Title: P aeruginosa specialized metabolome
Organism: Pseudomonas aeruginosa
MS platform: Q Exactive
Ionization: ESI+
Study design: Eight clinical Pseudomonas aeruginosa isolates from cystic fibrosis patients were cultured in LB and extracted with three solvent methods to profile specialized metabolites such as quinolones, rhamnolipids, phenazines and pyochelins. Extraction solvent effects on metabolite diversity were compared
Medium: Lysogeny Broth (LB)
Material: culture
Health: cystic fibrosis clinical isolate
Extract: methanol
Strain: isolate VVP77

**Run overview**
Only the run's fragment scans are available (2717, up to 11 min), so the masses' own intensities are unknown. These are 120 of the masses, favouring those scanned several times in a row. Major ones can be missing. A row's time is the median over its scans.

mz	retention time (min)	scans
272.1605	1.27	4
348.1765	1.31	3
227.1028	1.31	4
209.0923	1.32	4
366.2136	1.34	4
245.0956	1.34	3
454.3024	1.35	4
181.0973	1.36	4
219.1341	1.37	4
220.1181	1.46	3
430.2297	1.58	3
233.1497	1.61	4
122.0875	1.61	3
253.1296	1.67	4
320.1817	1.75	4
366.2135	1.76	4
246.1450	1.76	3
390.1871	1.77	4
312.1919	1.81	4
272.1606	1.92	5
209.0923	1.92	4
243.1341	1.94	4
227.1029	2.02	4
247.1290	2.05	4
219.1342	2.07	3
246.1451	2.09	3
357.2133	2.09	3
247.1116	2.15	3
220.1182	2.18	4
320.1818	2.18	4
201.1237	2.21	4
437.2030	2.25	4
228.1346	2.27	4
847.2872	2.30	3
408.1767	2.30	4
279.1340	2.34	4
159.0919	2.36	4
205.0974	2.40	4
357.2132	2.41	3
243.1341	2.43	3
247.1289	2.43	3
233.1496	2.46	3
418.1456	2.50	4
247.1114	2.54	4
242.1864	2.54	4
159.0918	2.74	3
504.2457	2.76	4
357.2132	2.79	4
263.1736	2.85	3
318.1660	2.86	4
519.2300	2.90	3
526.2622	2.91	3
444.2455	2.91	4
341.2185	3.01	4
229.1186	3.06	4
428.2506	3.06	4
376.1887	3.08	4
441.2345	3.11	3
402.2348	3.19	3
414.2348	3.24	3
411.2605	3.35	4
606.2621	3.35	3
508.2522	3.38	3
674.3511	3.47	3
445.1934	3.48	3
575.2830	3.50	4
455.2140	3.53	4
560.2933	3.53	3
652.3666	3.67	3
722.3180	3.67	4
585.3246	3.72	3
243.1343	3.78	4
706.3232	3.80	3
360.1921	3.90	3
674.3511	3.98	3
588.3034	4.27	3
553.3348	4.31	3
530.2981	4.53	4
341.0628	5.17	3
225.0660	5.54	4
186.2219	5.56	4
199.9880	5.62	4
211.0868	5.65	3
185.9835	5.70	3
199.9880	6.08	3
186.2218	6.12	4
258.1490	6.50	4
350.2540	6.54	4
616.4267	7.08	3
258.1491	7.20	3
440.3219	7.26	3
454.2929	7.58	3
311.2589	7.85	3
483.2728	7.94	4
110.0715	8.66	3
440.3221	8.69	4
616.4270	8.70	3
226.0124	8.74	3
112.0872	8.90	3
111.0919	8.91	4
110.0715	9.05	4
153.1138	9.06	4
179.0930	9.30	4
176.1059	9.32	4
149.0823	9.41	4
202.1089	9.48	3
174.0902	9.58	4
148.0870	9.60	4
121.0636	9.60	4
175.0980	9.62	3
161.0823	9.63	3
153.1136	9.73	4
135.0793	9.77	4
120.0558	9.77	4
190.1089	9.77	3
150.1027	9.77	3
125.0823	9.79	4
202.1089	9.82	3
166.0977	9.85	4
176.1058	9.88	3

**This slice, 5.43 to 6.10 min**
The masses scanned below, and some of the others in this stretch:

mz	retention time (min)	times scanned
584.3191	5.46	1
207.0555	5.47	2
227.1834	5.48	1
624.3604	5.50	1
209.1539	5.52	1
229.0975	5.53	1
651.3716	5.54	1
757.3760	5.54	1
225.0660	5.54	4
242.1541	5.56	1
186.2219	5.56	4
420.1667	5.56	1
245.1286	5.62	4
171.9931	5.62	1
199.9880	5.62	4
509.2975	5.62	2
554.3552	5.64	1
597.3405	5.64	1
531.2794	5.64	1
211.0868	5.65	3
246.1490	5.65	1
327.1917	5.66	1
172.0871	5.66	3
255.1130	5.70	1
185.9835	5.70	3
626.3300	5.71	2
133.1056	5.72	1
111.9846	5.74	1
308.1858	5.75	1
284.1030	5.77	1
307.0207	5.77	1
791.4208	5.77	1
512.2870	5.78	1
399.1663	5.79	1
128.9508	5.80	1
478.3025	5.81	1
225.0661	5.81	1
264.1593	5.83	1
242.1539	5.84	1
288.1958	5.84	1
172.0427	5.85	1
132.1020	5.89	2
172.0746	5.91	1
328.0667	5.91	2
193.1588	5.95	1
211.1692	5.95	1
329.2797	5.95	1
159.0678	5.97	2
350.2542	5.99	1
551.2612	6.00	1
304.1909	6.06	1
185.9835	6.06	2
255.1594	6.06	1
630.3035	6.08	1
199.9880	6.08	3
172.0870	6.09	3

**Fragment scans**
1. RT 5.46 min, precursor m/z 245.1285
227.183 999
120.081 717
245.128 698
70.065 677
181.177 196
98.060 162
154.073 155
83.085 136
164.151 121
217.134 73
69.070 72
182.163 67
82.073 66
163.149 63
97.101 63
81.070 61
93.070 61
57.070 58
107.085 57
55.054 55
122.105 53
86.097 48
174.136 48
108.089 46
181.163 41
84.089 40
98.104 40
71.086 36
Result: Ion formula C14H17N2O2+; adduct and structure open.
Peaks: 55.054: C4H7+; 57.070: C4H9+; 69.070: C5H9+; 70.065: C4H8N+; 81.070: C6H9+; 83.085: C6H11+; 86.097: C5H12N+; 93.070: C7H9+; 97.101: C7H13+; 98.060: C5H8NO+; 107.085: C8H11+; 120.081: C8H10N+; 154.073: C7H10N2O2+•; 217.134: C13H17N2O+ (CO lost); 245.128: C14H17N2O2+ (precursor)

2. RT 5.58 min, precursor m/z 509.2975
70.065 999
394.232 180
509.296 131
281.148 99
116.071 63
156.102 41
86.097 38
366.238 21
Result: Likely formula C25H40N4O7 ([M+H]+, ion C25H41N4O7+).
Peaks: 70.065: C4H8N+; 116.071: C5H10NO2+; 156.102: C8H14NO2+; 394.232: C20H32N3O5+; 509.296: C25H41N4O7+ (precursor)

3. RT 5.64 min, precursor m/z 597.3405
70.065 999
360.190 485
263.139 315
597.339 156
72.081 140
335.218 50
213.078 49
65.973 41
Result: Tentative composition C31H45N6O6+.
Peaks: 70.065: C4H8N+; 72.081: C4H10N+; 213.078: C11H9N4O+; 263.139: C14H19N2O3+; 360.190: C17H24N6O3+•; 597.339: C31H45N6O6+ (precursor)

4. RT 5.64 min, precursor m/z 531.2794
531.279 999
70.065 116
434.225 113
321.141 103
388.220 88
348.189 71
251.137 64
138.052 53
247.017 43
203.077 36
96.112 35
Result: Comes out with scan 2, and together they fit one molecule, C25H40N4O7, as [M+H]+ there and [M+Na]+ here. That would make the ion C25H40N4NaO7+.
Peaks: 70.065: C4H8N+; 138.052: C5H9NNaO2+; 203.077: C6H11N4O4+; 251.137: C11H20N2NaO3+; 348.189: C16H27N3NaO4+; 388.220: C19H31N3NaO4+; 434.225: C20H33N3NaO6+ (C5H7NO lost); 531.279: C25H40N4NaO7+ (precursor)

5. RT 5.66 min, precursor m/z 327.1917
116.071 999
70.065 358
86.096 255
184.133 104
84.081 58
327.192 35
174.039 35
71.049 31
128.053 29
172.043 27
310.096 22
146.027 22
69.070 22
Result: Likely formula C16H26N2O5 ([M+H]+, ion C16H27N2O5+). Likely class: Carboxylic acids and derivatives.
Peaks: 70.065: C4H8N+; 84.081: C5H10N+; 86.096: C5H12N+; 116.071: C5H10NO2+; 184.133: C10H18NO2+; 327.192: C16H27N2O5+ (precursor)

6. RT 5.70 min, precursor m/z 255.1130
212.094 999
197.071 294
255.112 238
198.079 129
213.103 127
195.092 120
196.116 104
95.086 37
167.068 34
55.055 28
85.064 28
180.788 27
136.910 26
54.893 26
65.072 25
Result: Likely formula C15H14N2O2 ([M+H]+, ion C15H15N2O2+).
Peaks: 195.092: C13H11N2+ (C2H4O2 lost); 197.071: C12H9N2O+ (C3H6O lost); 198.079: C12H10N2O+•; 212.094: C13H12N2O+•; 213.103: C13H13N2O+ (C2H2O lost); 255.112: C15H15N2O2+ (precursor)

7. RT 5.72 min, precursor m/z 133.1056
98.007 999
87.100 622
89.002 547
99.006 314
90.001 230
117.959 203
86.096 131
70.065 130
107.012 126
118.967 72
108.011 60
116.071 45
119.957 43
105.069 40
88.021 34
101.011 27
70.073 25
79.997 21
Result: Tentative composition C6H14NO2+. The selected precursor is its M+1 isotope peak.

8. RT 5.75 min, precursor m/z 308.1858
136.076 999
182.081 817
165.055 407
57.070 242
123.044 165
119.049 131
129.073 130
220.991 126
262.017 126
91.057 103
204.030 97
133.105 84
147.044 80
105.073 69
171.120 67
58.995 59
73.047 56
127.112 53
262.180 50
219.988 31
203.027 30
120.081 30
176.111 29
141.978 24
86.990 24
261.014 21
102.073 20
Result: [M+H]+ of C17H25NO4. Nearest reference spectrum Tyr-C8:0, CCCCCCCC(=O)NC(Cc1ccc(O)cc1)C(=O)O; the fit is partial, so an isomer is as likely.
Peaks: 57.070: C4H9+; 119.049: C8H7O+; 123.044: C7H7O2+; 127.112: C8H15O+; 136.076: C8H10NO+; 147.044: C9H7O2+; 165.055: C9H9O3+; 182.081: C9H12NO3+; 262.180: C16H24NO2+ (CH2O2 lost)

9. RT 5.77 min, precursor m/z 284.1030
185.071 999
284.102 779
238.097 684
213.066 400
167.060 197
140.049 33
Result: Likely formula C15H13N3O3 ([M+H]+, ion C15H14N3O3+).
Peaks: 167.060: C11H7N2+; 185.071: C11H9N2O+ (C4H5NO2 lost); 213.066: C12H9N2O2+ (C3H5NO lost); 238.097: C14H12N3O+ (CH2O2 lost); 284.102: C15H14N3O3+ (precursor)
Structure candidates for C15H13N3O3 [M+H]+, most likely first: 2-(9H-pyrido[3,4-b]indole-3-carbonylamino)propanoic acid, CC(NC(=O)c1cc2c(cn1)[nH]c1ccccc12)C(=O)O: 29%; CC(NC(=O)c1nccc2c1[nH]c1ccccc12)C(=O)O (in silico): 15%; none of these: 56%

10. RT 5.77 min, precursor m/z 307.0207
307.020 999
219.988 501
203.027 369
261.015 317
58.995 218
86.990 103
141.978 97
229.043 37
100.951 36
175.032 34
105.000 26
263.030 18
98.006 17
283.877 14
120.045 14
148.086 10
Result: Ion formula C13H11N2O3S2+; adduct and structure open.
Peaks: 58.995: C2H3S+; 86.990: C3H3OS+; 100.951: C3HS2+; 105.000: C3H5O2S+; 141.978: C5H4NS2+; 175.032: C9H7N2S+; 203.027: C10H7N2OS+; 219.988: C10H6NOS2+ (C3H5NO2 lost); 229.043: C12H9N2OS+ (CH2O2S lost); 261.015: C12H9N2OS2+ (CH2O2 lost); 307.020: C13H11N2O3S2+ (precursor)

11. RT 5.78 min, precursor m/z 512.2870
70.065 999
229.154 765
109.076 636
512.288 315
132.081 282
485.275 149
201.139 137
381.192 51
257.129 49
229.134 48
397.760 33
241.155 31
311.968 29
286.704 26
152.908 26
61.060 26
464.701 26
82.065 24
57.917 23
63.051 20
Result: Likely formula C27H37N5O5 ([M+H]+, ion C27H38N5O5+).
Peaks: 70.065: C4H8N+; 109.076: C6H9N2+; 132.081: C9H10N+; 201.139: C13H17N2+; 229.134: C14H17N2O+; 229.154: C11H21N2O3+; 257.129: C15H17N2O2+; 381.192: C21H25N4O3+; 485.275: C26H37N4O5+ (HCN lost); 512.288: C27H38N5O5+ (precursor)

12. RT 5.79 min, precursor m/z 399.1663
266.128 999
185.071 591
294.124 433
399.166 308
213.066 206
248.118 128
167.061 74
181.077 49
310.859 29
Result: Likely formula C20H22N4O5 ([M+H]+, ion C20H23N4O5+).
Peaks: 167.061: C11H7N2+; 181.077: C12H9N2+; 185.071: C11H9N2O+; 213.066: C12H9N2O2+; 248.118: C16H14N3+; 266.128: C16H16N3O+; 294.124: C17H16N3O2+; 399.166: C20H23N4O5+ (precursor)
Structure candidates for C20H22N4O5 [M+H]+, most likely first: CC(C)C(NC(=O)c1cc2c(cn1)[nH]c1ccccc12)C(=O)NC(CO)C(=O)O (in silico): 21%; none of these: 79%

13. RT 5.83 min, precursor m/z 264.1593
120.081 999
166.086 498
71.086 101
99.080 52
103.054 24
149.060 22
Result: Likely formula C15H21NO3 ([M+H]+, ion C15H22NO3+).
Peaks: 71.086: C5H11+; 99.080: C6H11O+; 120.081: C8H10N+; 166.086: C9H12NO2+ (C6H10O lost)
Structure candidates for C15H21NO3 [M+H]+, most likely first: Phe-C6:0, CCCCCC(=O)NC(Cc1ccccc1)C(=O)O: 10%; 2-(4-methylpentanoylamino)-3-phenylpropanoic acid, CC(C)CCC(=O)NC(Cc1ccccc1)C(=O)O: 7%; none of these: 83%

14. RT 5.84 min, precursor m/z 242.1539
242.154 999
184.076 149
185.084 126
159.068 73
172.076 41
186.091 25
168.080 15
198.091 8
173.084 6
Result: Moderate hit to 2-(hept-2-en-1-yl)quinolin-4(1H)-one, CCCCC=CCc1cc(=O)c2ccccc2[nH]1; C16H19NO as [M+H]+. The formula is firmer than the structure.
Peaks: 159.068: C10H9NO+•; 172.076: C11H10NO+ (C5H10 lost); 184.076: C12H10NO+ (C4H10 lost); 185.084: C12H11NO+•; 186.091: C12H12NO+ (C4H8 lost); 198.091: C13H12NO+ (C3H8 lost); 242.154: C16H20NO+ (precursor)

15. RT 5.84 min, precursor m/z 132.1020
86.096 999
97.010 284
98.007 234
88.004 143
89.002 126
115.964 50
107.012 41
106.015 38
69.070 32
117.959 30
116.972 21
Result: Likely formula C6H13NO2 ([M+H]+, ion C6H14NO2+). Likely class: Carboxylic acids and derivatives.
Peaks: 86.096: C5H12N+ (CH2O2 lost)
Structure candidates for C6H13NO2 [M+H]+, most likely first: Leucine, CC(C)CC(N)C(=O)O: 13%; Isoleucine, CCC(C)C(N)C(=O)O: 6%; Norleucine, CCCCC(N)C(=O)O: 4%; none of these: 77%

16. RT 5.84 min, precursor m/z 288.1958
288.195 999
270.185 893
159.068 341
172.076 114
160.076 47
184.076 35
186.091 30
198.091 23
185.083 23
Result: Ion formula C18H26NO2+; adduct and structure open. Likely class: Quinolines and derivatives.
Peaks: 159.068: C10H9NO+•; 160.076: C10H10NO+; 172.076: C11H10NO+; 270.185: C18H24NO+ (H2O lost); 288.195: C18H26NO2+ (precursor)

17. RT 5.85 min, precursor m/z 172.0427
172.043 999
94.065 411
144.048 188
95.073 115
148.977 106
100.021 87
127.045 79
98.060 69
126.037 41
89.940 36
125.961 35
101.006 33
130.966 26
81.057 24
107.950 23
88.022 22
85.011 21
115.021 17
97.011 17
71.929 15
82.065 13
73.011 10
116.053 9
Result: Ion formula C7H10NO2S+; adduct and structure open.
Peaks: 85.011: C4H5S+ (C3H5NO2 lost); 88.022: C3H6NS+ (C4H4O2 lost); 94.065: C6H8N+ (CH2O2S lost); 97.011: C5H5S+ (C2H5NO2 lost); 98.060: C5H8NO+ (C2H2OS lost); 100.021: C4H6NS+ (C3H4O2 lost); 101.006: C4H5OS+ (C3H5NO lost); 115.021: C5H7OS+ (C2H3NO lost); 126.037: C6H8NS+ (CH2O2 lost); 144.048: C6H10NOS+ (CO lost); 172.043: C7H10NO2S+ (precursor)

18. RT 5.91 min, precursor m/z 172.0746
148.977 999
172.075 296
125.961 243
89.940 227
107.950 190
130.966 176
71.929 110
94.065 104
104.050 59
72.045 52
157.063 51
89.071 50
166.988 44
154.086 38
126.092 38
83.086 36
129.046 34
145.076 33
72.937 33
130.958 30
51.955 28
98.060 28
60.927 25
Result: Fragments with one fitting formula: 104.050 C7H6N+, 94.065 C6H8N+, 72.045 C3H6NO+. No confident formula. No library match.

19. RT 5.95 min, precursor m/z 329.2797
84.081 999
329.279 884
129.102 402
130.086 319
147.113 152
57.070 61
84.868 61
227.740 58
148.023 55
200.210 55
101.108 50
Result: [M+H]+ of Lys-C12:0 (C18H36N2O3); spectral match. CCCCCCCCCCCC(=O)NC(CCCCN)C(=O)O The isomer Lauroyl Lysine fits about as well.
Peaks: 57.070: C4H9+; 84.081: C5H10N+; 101.108: C5H13N2+; 129.102: C6H13N2O+; 130.086: C6H12NO2+; 147.113: C6H15N2O2+; 329.279: C18H37N2O3+ (precursor)

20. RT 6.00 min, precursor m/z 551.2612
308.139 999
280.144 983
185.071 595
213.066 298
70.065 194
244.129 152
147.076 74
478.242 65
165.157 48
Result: Fragments with one fitting formula: 147.076 C5H11N2O3+, 70.065 C4H8N+. Possible markers: 70.065 (proline immonium). No confident formula. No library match.

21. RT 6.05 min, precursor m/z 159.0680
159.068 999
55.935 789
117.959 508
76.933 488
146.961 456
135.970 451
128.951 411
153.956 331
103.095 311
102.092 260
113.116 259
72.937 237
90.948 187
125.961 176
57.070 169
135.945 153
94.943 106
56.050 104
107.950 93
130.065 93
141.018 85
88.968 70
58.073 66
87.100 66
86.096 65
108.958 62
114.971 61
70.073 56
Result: Likely inorganic or metal-containing ion.

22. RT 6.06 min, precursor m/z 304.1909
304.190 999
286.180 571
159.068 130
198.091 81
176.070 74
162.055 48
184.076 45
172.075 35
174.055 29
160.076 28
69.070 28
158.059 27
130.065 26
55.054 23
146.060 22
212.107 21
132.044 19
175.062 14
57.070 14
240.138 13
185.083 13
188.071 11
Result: Ion formula C18H26NO3+; adduct and structure open. Likely class: Quinolines and derivatives.
Peaks: 69.070: C5H9+; 130.065: C9H8N+; 158.059: C10H8NO+; 159.068: C10H9NO+•; 160.076: C10H10NO+; 162.055: C9H8NO2+; 172.075: C11H10NO+; 174.055: C10H8NO2+; 176.070: C10H10NO2+; 286.180: C18H24NO2+ (H2O lost); 304.190: C18H26NO3+ (precursor)

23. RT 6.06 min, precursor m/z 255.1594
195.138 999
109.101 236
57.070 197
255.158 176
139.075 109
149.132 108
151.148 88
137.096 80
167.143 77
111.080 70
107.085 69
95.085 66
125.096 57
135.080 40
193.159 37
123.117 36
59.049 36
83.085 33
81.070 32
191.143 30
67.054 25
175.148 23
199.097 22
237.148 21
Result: Ion formula C14H23O4+; adduct and structure open.
Peaks: 57.070: C4H9+; 95.085: C7H11+; 107.085: C8H11+; 109.101: C8H13+; 111.080: C7H11O+; 125.096: C8H13O+; 137.096: C9H13O+; 139.075: C8H11O2+; 149.132: C11H17+; 151.148: C11H19+; 167.143: C11H19O+ (C3H4O3 lost); 195.138: C12H19O2+ (C2H4O2 lost); 255.158: C14H23O4+ (precursor)

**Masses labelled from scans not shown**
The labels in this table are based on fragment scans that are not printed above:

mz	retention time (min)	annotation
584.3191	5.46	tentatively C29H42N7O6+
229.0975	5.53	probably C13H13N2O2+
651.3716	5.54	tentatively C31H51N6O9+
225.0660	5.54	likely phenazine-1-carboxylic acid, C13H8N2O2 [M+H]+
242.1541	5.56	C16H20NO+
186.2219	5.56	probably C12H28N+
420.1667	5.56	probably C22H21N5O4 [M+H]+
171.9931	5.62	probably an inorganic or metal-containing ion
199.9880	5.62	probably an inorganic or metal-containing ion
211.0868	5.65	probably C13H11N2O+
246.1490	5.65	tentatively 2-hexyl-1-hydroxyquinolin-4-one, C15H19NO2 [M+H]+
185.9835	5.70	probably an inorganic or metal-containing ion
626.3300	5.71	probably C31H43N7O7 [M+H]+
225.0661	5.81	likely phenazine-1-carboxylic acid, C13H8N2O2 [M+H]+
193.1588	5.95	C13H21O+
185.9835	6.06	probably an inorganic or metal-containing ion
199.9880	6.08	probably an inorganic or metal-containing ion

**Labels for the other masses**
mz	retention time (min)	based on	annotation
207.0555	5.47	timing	probably [M+H-H2O]+ of the molecule that gives 225.0660 (likely phenazine-1-carboxylic acid)
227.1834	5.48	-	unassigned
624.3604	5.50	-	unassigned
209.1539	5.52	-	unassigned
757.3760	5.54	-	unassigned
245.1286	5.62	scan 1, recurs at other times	C14H17N2O2+ (perhaps background, or a peak's tail)
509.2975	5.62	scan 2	probably C25H40N4O7 [M+H]+
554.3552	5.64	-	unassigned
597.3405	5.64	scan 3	tentatively C31H45N6O6+
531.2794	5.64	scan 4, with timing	probably [M+Na]+ of the molecule that gives 509.2975 (C25H40N4O7)
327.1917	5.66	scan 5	probably C16H26N2O5 [M+H]+
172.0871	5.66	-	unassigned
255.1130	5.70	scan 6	probably C15H14N2O2 [M+H]+
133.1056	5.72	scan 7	perhaps an isotope peak of C6H14NO2+
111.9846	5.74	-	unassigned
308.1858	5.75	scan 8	tentatively Tyr-C8:0 or an isomer, C17H25NO4 [M+H]+
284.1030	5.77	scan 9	probably C15H13N3O3 [M+H]+
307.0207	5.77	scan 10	C13H11N2O3S2+
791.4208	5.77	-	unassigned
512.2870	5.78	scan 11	probably C27H37N5O5 [M+H]+
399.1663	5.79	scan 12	probably C20H22N4O5 [M+H]+
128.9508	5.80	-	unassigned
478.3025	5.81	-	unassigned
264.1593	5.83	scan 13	probably C15H21NO3 [M+H]+
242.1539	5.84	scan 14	tentatively 2-(hept-2-en-1-yl)quinolin-4(1H)-one or an isomer, C16H19NO [M+H]+
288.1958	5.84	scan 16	C18H26NO2+
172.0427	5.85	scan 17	C7H10NO2S+
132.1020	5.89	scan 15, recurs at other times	probably C6H13NO2 [M+H]+ (perhaps background, or a peak's tail)
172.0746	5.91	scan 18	unassigned
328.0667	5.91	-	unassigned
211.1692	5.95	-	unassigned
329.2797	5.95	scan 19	putatively Lys-C12:0 or an isomer, C18H36N2O3 [M+H]+
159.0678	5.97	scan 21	probably an inorganic or metal-containing ion
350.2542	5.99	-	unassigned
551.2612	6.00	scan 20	unassigned
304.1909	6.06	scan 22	C18H26NO3+
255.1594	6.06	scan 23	C14H23O4+
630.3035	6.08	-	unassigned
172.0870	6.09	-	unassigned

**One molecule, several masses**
- At 5.54 min, 2 masses probably come from one molecule, likely phenazine-1-carboxylic acid (C13H8N2O2): 225.0660 [M+H]+ and 207.0555 [M+H-H2O]+.
- At 5.62 min, 2 masses probably come from one molecule, C25H40N4O7: 509.2975 [M+H]+ and 531.2794 [M+Na]+.